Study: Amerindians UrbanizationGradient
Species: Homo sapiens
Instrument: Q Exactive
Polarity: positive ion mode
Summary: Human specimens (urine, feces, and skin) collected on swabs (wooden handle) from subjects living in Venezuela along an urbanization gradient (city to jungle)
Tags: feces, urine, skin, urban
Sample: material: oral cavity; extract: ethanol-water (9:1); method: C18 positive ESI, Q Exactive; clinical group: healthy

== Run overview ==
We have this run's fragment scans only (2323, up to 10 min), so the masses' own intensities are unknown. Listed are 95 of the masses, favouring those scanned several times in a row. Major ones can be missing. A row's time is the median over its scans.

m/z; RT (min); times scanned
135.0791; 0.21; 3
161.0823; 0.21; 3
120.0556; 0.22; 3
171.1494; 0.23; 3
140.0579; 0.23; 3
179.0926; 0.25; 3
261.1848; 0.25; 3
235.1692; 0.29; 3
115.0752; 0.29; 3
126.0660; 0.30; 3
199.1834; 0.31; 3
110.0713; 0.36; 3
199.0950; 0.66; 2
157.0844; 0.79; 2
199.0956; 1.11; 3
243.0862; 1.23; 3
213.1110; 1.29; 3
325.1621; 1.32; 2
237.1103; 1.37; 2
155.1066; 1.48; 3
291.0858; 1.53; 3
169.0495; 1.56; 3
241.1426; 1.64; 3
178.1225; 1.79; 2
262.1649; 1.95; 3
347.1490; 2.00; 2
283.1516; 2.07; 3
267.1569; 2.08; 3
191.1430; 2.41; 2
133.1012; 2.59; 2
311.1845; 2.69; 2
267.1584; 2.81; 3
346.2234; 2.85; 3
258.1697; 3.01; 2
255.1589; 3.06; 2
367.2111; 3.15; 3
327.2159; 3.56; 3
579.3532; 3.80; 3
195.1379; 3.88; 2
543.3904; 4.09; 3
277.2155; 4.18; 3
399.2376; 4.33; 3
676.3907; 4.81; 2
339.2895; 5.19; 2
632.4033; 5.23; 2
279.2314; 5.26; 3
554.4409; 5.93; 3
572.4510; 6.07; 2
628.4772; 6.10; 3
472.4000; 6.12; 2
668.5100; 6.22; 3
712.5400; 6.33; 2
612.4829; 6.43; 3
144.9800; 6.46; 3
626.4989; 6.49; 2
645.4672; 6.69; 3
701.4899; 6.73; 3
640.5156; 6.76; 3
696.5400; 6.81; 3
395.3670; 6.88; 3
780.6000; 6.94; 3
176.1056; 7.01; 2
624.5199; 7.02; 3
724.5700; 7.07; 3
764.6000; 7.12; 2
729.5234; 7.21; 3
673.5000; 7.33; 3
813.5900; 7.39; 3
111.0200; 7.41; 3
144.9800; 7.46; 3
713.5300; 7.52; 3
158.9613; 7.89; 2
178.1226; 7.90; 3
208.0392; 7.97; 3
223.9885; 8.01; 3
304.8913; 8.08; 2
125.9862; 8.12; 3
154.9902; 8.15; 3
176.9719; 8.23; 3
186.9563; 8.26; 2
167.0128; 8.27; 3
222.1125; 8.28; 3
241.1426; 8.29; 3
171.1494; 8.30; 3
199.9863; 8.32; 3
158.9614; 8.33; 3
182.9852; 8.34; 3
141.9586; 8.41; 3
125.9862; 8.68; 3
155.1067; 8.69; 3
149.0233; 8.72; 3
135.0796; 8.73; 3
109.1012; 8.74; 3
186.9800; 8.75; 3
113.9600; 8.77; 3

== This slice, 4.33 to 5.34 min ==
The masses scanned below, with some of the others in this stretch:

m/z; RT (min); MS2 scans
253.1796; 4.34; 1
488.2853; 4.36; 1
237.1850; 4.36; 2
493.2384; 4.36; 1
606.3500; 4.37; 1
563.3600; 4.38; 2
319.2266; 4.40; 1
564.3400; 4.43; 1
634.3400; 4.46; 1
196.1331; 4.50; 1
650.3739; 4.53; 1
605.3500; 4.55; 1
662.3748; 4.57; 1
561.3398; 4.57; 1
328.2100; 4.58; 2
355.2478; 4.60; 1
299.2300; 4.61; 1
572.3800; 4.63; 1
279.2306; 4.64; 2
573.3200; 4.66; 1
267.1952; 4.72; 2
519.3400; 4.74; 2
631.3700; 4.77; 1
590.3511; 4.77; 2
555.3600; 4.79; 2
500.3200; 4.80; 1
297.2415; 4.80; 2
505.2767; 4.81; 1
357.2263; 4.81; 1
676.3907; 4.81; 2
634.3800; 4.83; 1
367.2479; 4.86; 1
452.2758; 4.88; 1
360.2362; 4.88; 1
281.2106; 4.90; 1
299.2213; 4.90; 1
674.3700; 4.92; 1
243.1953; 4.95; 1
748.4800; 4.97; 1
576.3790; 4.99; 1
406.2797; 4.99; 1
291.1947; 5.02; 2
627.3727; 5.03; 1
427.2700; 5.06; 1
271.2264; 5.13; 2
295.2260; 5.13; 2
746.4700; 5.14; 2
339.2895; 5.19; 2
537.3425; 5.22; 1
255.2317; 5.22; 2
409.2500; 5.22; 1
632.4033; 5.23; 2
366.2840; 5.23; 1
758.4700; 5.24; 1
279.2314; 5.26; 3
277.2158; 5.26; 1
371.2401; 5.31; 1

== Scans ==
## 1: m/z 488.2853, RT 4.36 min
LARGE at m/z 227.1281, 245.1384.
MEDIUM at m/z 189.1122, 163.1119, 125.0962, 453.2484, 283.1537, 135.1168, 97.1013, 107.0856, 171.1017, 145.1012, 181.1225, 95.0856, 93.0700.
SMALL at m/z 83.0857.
C24H42NO9+; most likely C24H38O9 as [M+NH4]+. No structure assigned. This ion alone may not settle the call. Estimated probability 0.73.
Peak formulas, by exact mass:
83.0857: C6H11+
93.0700: C7H9+
95.0856: C7H11+
97.1013: C7H13+
107.0856: C8H11+
135.1168: C10H15+
145.1012: C11H13+
163.1119: C11H15O+
171.1017: C9H15O3+
181.1225: C11H17O2+
189.1122: C9H17O4+
227.1281: C12H19O4+
245.1384: C12H21O5+
283.1537: C15H23O5+
453.2484: C24H37O8+ (loss of H2O + NH3)

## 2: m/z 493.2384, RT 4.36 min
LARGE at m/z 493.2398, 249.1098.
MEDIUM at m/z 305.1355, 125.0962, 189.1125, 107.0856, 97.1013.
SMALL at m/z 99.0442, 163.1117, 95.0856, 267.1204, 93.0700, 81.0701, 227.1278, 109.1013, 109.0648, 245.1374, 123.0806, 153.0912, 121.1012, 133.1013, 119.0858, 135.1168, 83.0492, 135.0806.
Comes out with scan 1, and together they fit one molecule, C24H38O9, as [M+NH4]+ there and [M+Na]+ here. The ion is then C24H38NaO9+.
Peak formulas, by exact mass:
81.0701: C6H9+
83.0492: C5H7O+
93.0700: C7H9+
95.0856: C7H11+
97.1013: C7H13+
99.0442: C5H7O2+
107.0856: C8H11+
109.0648: C7H9O+
109.1013: C8H13+
119.0858: C9H11+
135.1168: C10H15+
163.1117: C11H15O+
189.1125: C9H17O4+
227.1278: C12H19O4+
249.1098: C12H18NaO4+
267.1204: C12H20NaO5+
305.1355: C15H22NaO5+
493.2398: precursor

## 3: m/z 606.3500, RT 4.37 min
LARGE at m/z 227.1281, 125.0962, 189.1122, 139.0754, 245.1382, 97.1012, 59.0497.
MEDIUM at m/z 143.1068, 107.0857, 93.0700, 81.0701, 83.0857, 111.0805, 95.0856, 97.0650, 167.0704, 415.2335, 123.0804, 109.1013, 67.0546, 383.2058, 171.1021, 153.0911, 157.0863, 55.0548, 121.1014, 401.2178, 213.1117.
Best ion formula, uncertain: C29H52NO12+.
Peak formulas, by exact mass:
55.0548: C4H7+
59.0497: C3H7O+
67.0546: C5H7+
81.0701: C6H9+
83.0857: C6H11+
93.0700: C7H9+
95.0856: C7H11+
97.0650: C6H9O+
97.1012: C7H13+
107.0857: C8H11+
109.1013: C8H13+
111.0805: C7H11O+
139.0754: C8H11O2+
143.1068: C8H15O2+
157.0863: C8H13O3+
167.0704: C9H11O3+
171.1021: C9H15O3+
189.1122: C9H17O4+
213.1117: C11H17O4+
227.1281: C12H19O4+
245.1382: C12H21O5+
383.2058: C20H31O7+
401.2178: C20H33O8+
415.2335: C21H35O8+

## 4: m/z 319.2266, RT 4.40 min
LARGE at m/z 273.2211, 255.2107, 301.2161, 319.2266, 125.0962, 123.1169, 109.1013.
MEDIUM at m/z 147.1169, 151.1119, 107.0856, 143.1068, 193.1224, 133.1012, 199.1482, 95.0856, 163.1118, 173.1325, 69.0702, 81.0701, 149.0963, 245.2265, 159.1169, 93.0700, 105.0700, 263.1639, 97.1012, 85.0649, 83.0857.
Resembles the [M+H-H2O]+ spectrum of 7-hydroxy-1,4a-dimethyl-9-oxo-7-propan-2-yl-2,3,4,4b,5,6,10,10a-octahydrophenanthrene-1-carboxylic acid (CC(C)C1(O)C=C2C(=O)CC3C(C)(C(=O)O)CCCC3(C)C2CC1, m/z 317.2111); the precursor differs by +H2. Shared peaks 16, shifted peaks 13. That gives C20H31O3+. The scaffold is a hypothesis.
Peak formulas, by exact mass:
81.0701: C6H9+
83.0857: C6H11+
93.0700: C7H9+
95.0856: C7H11+
97.1012: C7H13+
107.0856: C8H11+
109.1013: C8H13+
123.1169: C9H15+
147.1169: C11H15+
151.1119: C10H15O+
159.1169: C12H15+
163.1118: C11H15O+
173.1325: C13H17+
199.1482: C15H19+
245.2265: C18H29+ (loss of C2H2O3)
255.2107: C19H27+ (loss of CH2O2 + H2O)
263.1639: C16H23O3+ (loss of C4H8)
273.2211: C19H29O+ (loss of CH2O2)
301.2161: C20H29O2+ (loss of H2O)
319.2266: precursor

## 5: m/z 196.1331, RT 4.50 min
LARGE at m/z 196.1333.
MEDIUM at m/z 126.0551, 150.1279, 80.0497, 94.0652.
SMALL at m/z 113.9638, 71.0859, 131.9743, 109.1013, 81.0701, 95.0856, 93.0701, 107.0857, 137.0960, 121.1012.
Ion formula C11H18NO2+; adduct and structure open. Estimated probability 0.99.
Peak formulas, by exact mass:
71.0859: C5H11+
80.0497: C5H6N+
81.0701: C6H9+
93.0701: C7H9+
94.0652: C6H8N+
95.0856: C7H11+
107.0857: C8H11+ (loss of C3H7NO2)
109.1013: C8H13+ (loss of C3H5NO2)
126.0551: C6H8NO2+ (loss of C5H10)
137.0960: C9H13O+ (loss of C2H5NO)
150.1279: C10H16N+ (loss of CH2O2)
196.1333: precursor

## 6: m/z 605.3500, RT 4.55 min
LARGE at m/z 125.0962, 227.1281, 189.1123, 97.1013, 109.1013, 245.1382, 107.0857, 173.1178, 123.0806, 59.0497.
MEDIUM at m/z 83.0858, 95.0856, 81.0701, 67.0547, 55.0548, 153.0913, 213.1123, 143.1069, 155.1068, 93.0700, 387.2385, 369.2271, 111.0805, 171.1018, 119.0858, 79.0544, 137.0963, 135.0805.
Best ion formula, uncertain: C30H53O12+. Estimated probability 0.51.
Peak formulas, by exact mass:
55.0548: C4H7+
59.0497: C3H7O+
67.0547: C5H7+
79.0544: C6H7+
81.0701: C6H9+
83.0858: C6H11+
93.0700: C7H9+
95.0856: C7H11+
97.1013: C7H13+
107.0857: C8H11+
109.1013: C8H13+
111.0805: C7H11O+
119.0858: C9H11+
137.0963: C9H13O+
143.1069: C8H15O2+
155.1068: C9H15O2+
171.1018: C9H15O3+
173.1178: C9H17O3+
189.1123: C9H17O4+
213.1123: C11H17O4+
227.1281: C12H19O4+
245.1382: C12H21O5+
369.2271: C20H33O6+
387.2385: C20H35O7+

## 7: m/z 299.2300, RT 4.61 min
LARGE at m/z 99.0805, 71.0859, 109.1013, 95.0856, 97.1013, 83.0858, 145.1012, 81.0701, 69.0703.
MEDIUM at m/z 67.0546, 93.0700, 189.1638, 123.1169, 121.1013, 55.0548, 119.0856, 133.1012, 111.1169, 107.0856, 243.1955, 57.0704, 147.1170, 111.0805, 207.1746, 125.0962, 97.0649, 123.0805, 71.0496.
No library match. No confident formula. Low-mass fragments fit 97.1013 C7H13+, 95.0856 C7H11+, 93.0700 C7H9+, 83.0858 C6H11+, 81.0701 C6H9+, 71.0859 C5H11+, 71.0496 C4H7O+, 69.0703 C5H9+, 67.0546 C5H7+, 57.0704 C4H9+, 55.0548 C4H7+.

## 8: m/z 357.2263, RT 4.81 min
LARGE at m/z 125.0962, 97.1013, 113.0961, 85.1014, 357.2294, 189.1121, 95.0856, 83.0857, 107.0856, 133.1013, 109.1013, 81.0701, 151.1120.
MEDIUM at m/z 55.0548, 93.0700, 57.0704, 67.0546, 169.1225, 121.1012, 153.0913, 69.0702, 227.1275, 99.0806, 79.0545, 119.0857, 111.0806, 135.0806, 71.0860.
Best ion formula, uncertain: C19H33O6+. This ion alone may not settle the call. Estimated probability 0.74.
Peak formulas, by exact mass:
55.0548: C4H7+
57.0704: C4H9+
67.0546: C5H7+
69.0702: C5H9+
71.0860: C5H11+
79.0545: C6H7+
81.0701: C6H9+
83.0857: C6H11+
85.1014: C6H13+
93.0700: C7H9+
95.0856: C7H11+
97.1013: C7H13+
99.0806: C6H11O+
107.0856: C8H11+
109.1013: C8H13+
111.0806: C7H11O+
113.0961: C7H13O+
119.0857: C9H11+
151.1120: C10H15O+
169.1225: C10H17O2+
189.1121: C9H17O4+
227.1275: C12H19O4+
357.2294: precursor

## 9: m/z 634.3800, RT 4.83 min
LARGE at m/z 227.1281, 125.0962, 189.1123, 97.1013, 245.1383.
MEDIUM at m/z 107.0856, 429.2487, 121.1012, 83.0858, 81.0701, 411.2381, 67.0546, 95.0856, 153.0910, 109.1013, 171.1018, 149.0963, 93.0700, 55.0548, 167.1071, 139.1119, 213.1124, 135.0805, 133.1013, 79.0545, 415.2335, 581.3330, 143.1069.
C31H56NO12+; most likely C31H52O12 as [M+NH4]+. No structure assigned. Estimated probability 0.96.
Peak formulas, by exact mass:
55.0548: C4H7+
67.0546: C5H7+
79.0545: C6H7+
81.0701: C6H9+
83.0858: C6H11+
93.0700: C7H9+
95.0856: C7H11+
97.1013: C7H13+
107.0856: C8H11+
109.1013: C8H13+
139.1119: C9H15O+
143.1069: C8H15O2+
167.1071: C10H15O2+
171.1018: C9H15O3+
189.1123: C9H17O4+
213.1124: C11H17O4+
227.1281: C12H19O4+
245.1383: C12H21O5+
411.2381: C22H35O7+
415.2335: C21H35O8+
429.2487: C22H37O8+
581.3330: C31H49O10+ (loss of 2 H2O + NH3)

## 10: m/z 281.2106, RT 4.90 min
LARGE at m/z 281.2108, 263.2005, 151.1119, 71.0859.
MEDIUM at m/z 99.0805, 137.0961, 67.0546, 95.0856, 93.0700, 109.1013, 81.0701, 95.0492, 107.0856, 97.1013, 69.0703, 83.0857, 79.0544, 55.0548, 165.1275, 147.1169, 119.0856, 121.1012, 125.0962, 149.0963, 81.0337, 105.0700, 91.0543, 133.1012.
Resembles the [M+H-2H2O]+ spectrum of FA 18:2;O3 (m/z 293.2111); the precursor differs by -C. (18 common, 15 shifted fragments) Ion formula C17H29O3+. The formula is firmer than the structure.
Peak formulas, by exact mass:
55.0548: C4H7+
67.0546: C5H7+
69.0703: C5H9+
71.0859: C5H11+
79.0544: C6H7+
81.0701: C6H9+
83.0857: C6H11+
91.0543: C7H7+
93.0700: C7H9+
95.0492: C6H7O+
95.0856: C7H11+
97.1013: C7H13+
105.0700: C8H9+
107.0856: C8H11+
109.1013: C8H13+
119.0856: C9H11+
137.0961: C9H13O+
147.1169: C11H15+
151.1119: C10H15O+
263.2005: C17H27O2+ (loss of H2O)
281.2108: precursor

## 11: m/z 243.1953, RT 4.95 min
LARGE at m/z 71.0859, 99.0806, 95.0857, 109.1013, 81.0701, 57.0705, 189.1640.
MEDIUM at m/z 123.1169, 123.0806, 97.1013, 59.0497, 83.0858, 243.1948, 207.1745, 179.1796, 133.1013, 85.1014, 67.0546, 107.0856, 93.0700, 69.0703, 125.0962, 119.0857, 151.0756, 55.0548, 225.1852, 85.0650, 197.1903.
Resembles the [M+H-H2O]+ spectrum of FA 18:1;O2 (m/z 297.2424); the precursor differs by -C4H6. 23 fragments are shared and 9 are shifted. Ion formula C14H27O3+. The scaffold is a hypothesis.
Peak formulas, by exact mass:
55.0548: C4H7+
57.0705: C4H9+
59.0497: C3H7O+
67.0546: C5H7+
69.0703: C5H9+
71.0859: C5H11+
81.0701: C6H9+
83.0858: C6H11+
85.1014: C6H13+
93.0700: C7H9+
95.0857: C7H11+
97.1013: C7H13+
99.0806: C6H11O+
107.0856: C8H11+
109.1013: C8H13+
119.0857: C9H11+
123.1169: C9H15+
189.1640: C14H21+ (loss of 3 H2O)
207.1745: C14H23O+ (loss of 2 H2O)
225.1852: C14H25O2+ (loss of H2O)
243.1948: precursor

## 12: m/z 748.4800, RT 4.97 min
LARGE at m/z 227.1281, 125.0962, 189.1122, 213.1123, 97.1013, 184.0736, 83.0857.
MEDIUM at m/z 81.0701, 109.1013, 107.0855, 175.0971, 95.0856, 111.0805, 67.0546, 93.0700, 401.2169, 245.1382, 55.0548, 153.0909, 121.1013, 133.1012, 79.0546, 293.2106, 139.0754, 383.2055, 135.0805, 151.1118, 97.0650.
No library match. Ranked ion formulas (unconfirmed): C45H66NO8+, score 0.10. Low-mass fragments fit 109.1013 C8H13+, 107.0855 C8H11+, 97.1013 C7H13+, 97.0650 C6H9O+, 95.0856 C7H11+, 93.0700 C7H9+, 83.0857 C6H11+, 81.0701 C6H9+, 79.0546 C6H7+, 67.0546 C5H7+, 55.0548 C4H7+.

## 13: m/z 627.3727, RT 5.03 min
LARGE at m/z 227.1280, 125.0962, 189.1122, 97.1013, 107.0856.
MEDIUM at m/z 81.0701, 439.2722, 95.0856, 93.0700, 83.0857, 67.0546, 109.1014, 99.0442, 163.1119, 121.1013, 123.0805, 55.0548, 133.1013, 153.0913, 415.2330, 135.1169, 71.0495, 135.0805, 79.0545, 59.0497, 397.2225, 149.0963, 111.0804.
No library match. Ranked ion formulas (unconfirmed): C33H55O11+, score 0.38. Low-mass fragments fit 135.1169 C10H15+, 109.1014 C8H13+, 107.0856 C8H11+, 97.1013 C7H13+, 95.0856 C7H11+, 93.0700 C7H9+, 83.0857 C6H11+, 81.0701 C6H9+, 79.0545 C6H7+, 71.0495 C4H7O+, 67.0546 C5H7+, 59.0497 C3H7O+, 55.0548 C4H7+.

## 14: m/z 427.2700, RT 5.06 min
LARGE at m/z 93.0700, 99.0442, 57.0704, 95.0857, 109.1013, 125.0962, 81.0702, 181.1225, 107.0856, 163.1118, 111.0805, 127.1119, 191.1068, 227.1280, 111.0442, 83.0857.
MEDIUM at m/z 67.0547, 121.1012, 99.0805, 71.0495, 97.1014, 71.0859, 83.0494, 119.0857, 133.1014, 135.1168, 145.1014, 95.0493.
Best ion formula, uncertain: C23H39O7+. Possibly formed in the source. Estimated probability 0.63.
Peak formulas, by exact mass:
57.0704: C4H9+
67.0547: C5H7+
71.0495: C4H7O+
71.0859: C5H11+
81.0702: C6H9+
83.0494: C5H7O+
83.0857: C6H11+
93.0700: C7H9+
95.0493: C6H7O+
95.0857: C7H11+
97.1014: C7H13+
99.0442: C5H7O2+
99.0805: C6H11O+
107.0856: C8H11+
109.1013: C8H13+
111.0442: C6H7O2+
111.0805: C7H11O+
119.0857: C9H11+
127.1119: C8H15O+
135.1168: C10H15+
145.1014: C11H13+
163.1118: C11H15O+
181.1225: C11H17O2+
191.1068: C12H15O2+
227.1280: C12H19O4+

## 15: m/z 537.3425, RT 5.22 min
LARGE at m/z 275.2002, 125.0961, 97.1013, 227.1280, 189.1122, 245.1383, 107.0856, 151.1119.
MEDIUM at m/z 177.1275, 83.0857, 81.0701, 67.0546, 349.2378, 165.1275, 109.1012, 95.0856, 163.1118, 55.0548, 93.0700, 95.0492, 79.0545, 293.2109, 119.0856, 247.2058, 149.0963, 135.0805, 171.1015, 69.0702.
Ion C30H49O8+; neutral C30H48O8, RDBE 7; structure open.
Peak formulas, by exact mass:
55.0548: C4H7+
67.0546: C5H7+
69.0702: C5H9+
79.0545: C6H7+
81.0701: C6H9+
83.0857: C6H11+
93.0700: C7H9+
95.0492: C6H7O+
95.0856: C7H11+
97.1013: C7H13+
107.0856: C8H11+
109.1012: C8H13+
119.0856: C9H11+
151.1119: C10H15O+
163.1118: C11H15O+
165.1275: C11H17O+
171.1015: C9H15O3+
177.1275: C12H17O+
189.1122: C9H17O4+
227.1280: C12H19O4+
245.1383: C12H21O5+
247.2058: C17H27O+
275.2002: C18H27O2+
293.2109: C18H29O3+
349.2378: C21H33O4+

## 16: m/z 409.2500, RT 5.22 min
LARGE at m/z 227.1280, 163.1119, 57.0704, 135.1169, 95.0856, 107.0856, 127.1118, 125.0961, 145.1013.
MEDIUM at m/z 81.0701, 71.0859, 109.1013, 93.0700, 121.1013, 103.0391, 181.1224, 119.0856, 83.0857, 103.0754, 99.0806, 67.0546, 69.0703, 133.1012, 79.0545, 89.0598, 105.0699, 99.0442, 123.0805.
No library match. Ranked ion formulas (unconfirmed): C23H38O4P+, score 0.23. Low-mass fragments fit 145.1013 C11H13+, 135.1169 C10H15+, 119.0856 C9H11+, 109.1013 C8H13+, 107.0856 C8H11+, 105.0699 C8H9+, 103.0391 C4H7O3+, 95.0856 C7H11+, 93.0700 C7H9+, 89.0598 C4H9O2+, 83.0857 C6H11+, 81.0701 C6H9+, 79.0545 C6H7+, 71.0859 C5H11+, 69.0703 C5H9+, 67.0546 C5H7+, 57.0704 C4H9+.

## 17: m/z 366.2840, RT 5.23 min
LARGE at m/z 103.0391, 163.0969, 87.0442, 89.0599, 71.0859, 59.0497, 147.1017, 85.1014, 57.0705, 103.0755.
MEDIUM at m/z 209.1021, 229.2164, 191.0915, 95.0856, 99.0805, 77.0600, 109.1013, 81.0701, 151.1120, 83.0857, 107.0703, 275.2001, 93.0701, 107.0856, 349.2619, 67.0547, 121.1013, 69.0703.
[M+NH4]+ of C18H36O6; a weak lead is 2-[2-[2-(2-decoxyethoxy)ethoxy]ethoxy]acetic acid, CCCCCCCCCCOCCOCCOCCOCC(=O)O or something close to it. Estimated probability 0.51.
Structure candidates for C18H36O6 [M+NH4]+, most likely first:
0.38 2-[2-[2-(2-decoxyethoxy)ethoxy]ethoxy]acetic acid, CCCCCCCCCCOCCOCCOCCOCC(=O)O
0.62 other
Peak formulas, by exact mass:
57.0705: C4H9+
59.0497: C3H7O+
67.0547: C5H7+
69.0703: C5H9+
71.0859: C5H11+
77.0600: C3H9O2+
81.0701: C6H9+
83.0857: C6H11+
85.1014: C6H13+
87.0442: C4H7O2+
89.0599: C4H9O2+
93.0701: C7H9+
95.0856: C7H11+
99.0805: C6H11O+
103.0391: C4H7O3+
103.0755: C5H11O2+
107.0703: C4H11O3+
107.0856: C8H11+
109.1013: C8H13+
147.1017: C7H15O3+
151.1120: C10H15O+
163.0969: C7H15O4+
191.0915: C8H15O5+
209.1021: C8H17O6+
229.2164: C14H29O2+

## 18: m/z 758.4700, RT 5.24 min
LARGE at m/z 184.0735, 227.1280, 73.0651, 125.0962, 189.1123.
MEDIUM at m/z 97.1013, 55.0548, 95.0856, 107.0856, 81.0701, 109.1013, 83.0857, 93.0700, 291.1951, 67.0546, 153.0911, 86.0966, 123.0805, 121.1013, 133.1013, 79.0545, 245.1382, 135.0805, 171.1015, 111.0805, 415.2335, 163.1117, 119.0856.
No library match. No confident formula. Low-mass fragments fit 119.0856 C9H11+, 109.1013 C8H13+, 107.0856 C8H11+, 97.1013 C7H13+, 95.0856 C7H11+, 93.0700 C7H9+, 86.0966 C5H12N+, 83.0857 C6H11+, 81.0701 C6H9+, 79.0545 C6H7+, 73.0651 C4H9O+, 67.0546 C5H7+, 55.0548 C4H7+.

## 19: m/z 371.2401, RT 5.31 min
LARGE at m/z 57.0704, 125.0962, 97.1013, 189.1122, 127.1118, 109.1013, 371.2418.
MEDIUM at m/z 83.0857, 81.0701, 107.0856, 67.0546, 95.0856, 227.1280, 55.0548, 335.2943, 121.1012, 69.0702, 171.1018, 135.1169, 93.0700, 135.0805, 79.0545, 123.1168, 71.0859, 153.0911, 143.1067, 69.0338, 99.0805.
Comes out with scan 17, and together they fit one molecule, C18H36O6, as [M+NH4]+ there and [M+Na]+ here. Going by this scan only: Best ion formula, uncertain: C20H35O6+. Estimated probability 0.88.
Peak formulas, by exact mass:
55.0548: C4H7+
57.0704: C4H9+
67.0546: C5H7+
69.0338: C4H5O+
69.0702: C5H9+
71.0859: C5H11+
79.0545: C6H7+
81.0701: C6H9+
83.0857: C6H11+
93.0700: C7H9+
95.0856: C7H11+
97.1013: C7H13+
99.0805: C6H11O+
107.0856: C8H11+
109.1013: C8H13+
123.1168: C9H15+
127.1118: C8H15O+
135.1169: C10H15+
143.1067: C8H15O2+
171.1018: C9H15O3+
189.1122: C9H17O4+
227.1280: C12H19O4+
371.2418: precursor

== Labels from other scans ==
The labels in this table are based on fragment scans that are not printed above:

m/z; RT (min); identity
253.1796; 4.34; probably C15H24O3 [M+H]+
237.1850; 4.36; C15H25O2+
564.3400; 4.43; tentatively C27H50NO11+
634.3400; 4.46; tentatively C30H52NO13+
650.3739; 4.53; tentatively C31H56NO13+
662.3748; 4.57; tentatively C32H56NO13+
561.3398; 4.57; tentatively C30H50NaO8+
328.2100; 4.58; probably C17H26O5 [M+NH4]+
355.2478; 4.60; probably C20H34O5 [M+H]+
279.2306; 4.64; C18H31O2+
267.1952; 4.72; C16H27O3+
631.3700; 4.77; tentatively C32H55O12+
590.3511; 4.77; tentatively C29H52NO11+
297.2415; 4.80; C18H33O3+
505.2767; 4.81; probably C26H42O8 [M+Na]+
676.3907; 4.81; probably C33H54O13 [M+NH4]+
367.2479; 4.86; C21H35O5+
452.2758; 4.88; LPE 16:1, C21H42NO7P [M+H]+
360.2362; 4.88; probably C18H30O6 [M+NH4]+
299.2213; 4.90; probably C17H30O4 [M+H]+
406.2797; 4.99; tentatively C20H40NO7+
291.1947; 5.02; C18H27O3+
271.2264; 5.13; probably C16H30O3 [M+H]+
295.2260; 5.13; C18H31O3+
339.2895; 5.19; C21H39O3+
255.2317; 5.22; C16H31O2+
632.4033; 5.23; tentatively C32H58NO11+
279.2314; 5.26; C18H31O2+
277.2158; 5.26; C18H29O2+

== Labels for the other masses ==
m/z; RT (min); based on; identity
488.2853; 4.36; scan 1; probably C24H38O9 [M+NH4]+
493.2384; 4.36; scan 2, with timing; probably [M+Na]+ of the molecule that gives 488.2853 (C24H38O9)
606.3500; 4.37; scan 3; tentatively C29H52NO12+
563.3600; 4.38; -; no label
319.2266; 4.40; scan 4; C20H31O3+
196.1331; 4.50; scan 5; C11H18NO2+
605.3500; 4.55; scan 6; tentatively C30H53O12+
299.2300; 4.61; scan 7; no label
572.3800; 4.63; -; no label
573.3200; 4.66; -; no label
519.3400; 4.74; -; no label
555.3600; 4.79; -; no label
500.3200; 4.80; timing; probably [M+NH4]+ of the molecule that gives 505.2767 (C26H42O8)
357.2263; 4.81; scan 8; tentatively C19H33O6+
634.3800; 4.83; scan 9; probably C31H52O12 [M+NH4]+
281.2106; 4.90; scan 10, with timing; probably [M+H-H2O]+ of the molecule that gives 299.2213 (C17H30O4)
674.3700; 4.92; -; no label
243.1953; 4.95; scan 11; C14H27O3+
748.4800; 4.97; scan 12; no label
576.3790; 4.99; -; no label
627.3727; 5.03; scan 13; no label
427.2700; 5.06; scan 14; tentatively C23H39O7+
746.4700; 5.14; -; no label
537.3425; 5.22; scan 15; C30H49O8+
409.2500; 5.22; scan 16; no label
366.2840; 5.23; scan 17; tentatively 2-[2-[2-(2-decoxyethoxy)ethoxy]ethoxy]acetic acid or an isomer, C18H36O6 [M+NH4]+, usually a lab contaminant
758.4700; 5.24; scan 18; no label
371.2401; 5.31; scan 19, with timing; tentatively C20H35O6+, though it may just be [M+Na]+ of the molecule that gives 366.2840 (C18H36O6), usually a lab contaminant

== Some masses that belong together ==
- At 4.36 min, 2 masses probably come from one molecule, C24H38O9: 488.2853 [M+NH4]+ and 493.2384 [M+Na]+.
- At 4.81 min, 2 masses probably come from one molecule, C26H42O8: 505.2767 [M+Na]+ and 500.3200 [M+NH4]+.
- At 4.90 min, 2 masses probably come from one molecule, C17H30O4: 299.2213 [M+H]+ and 281.2106 [M+H-H2O]+.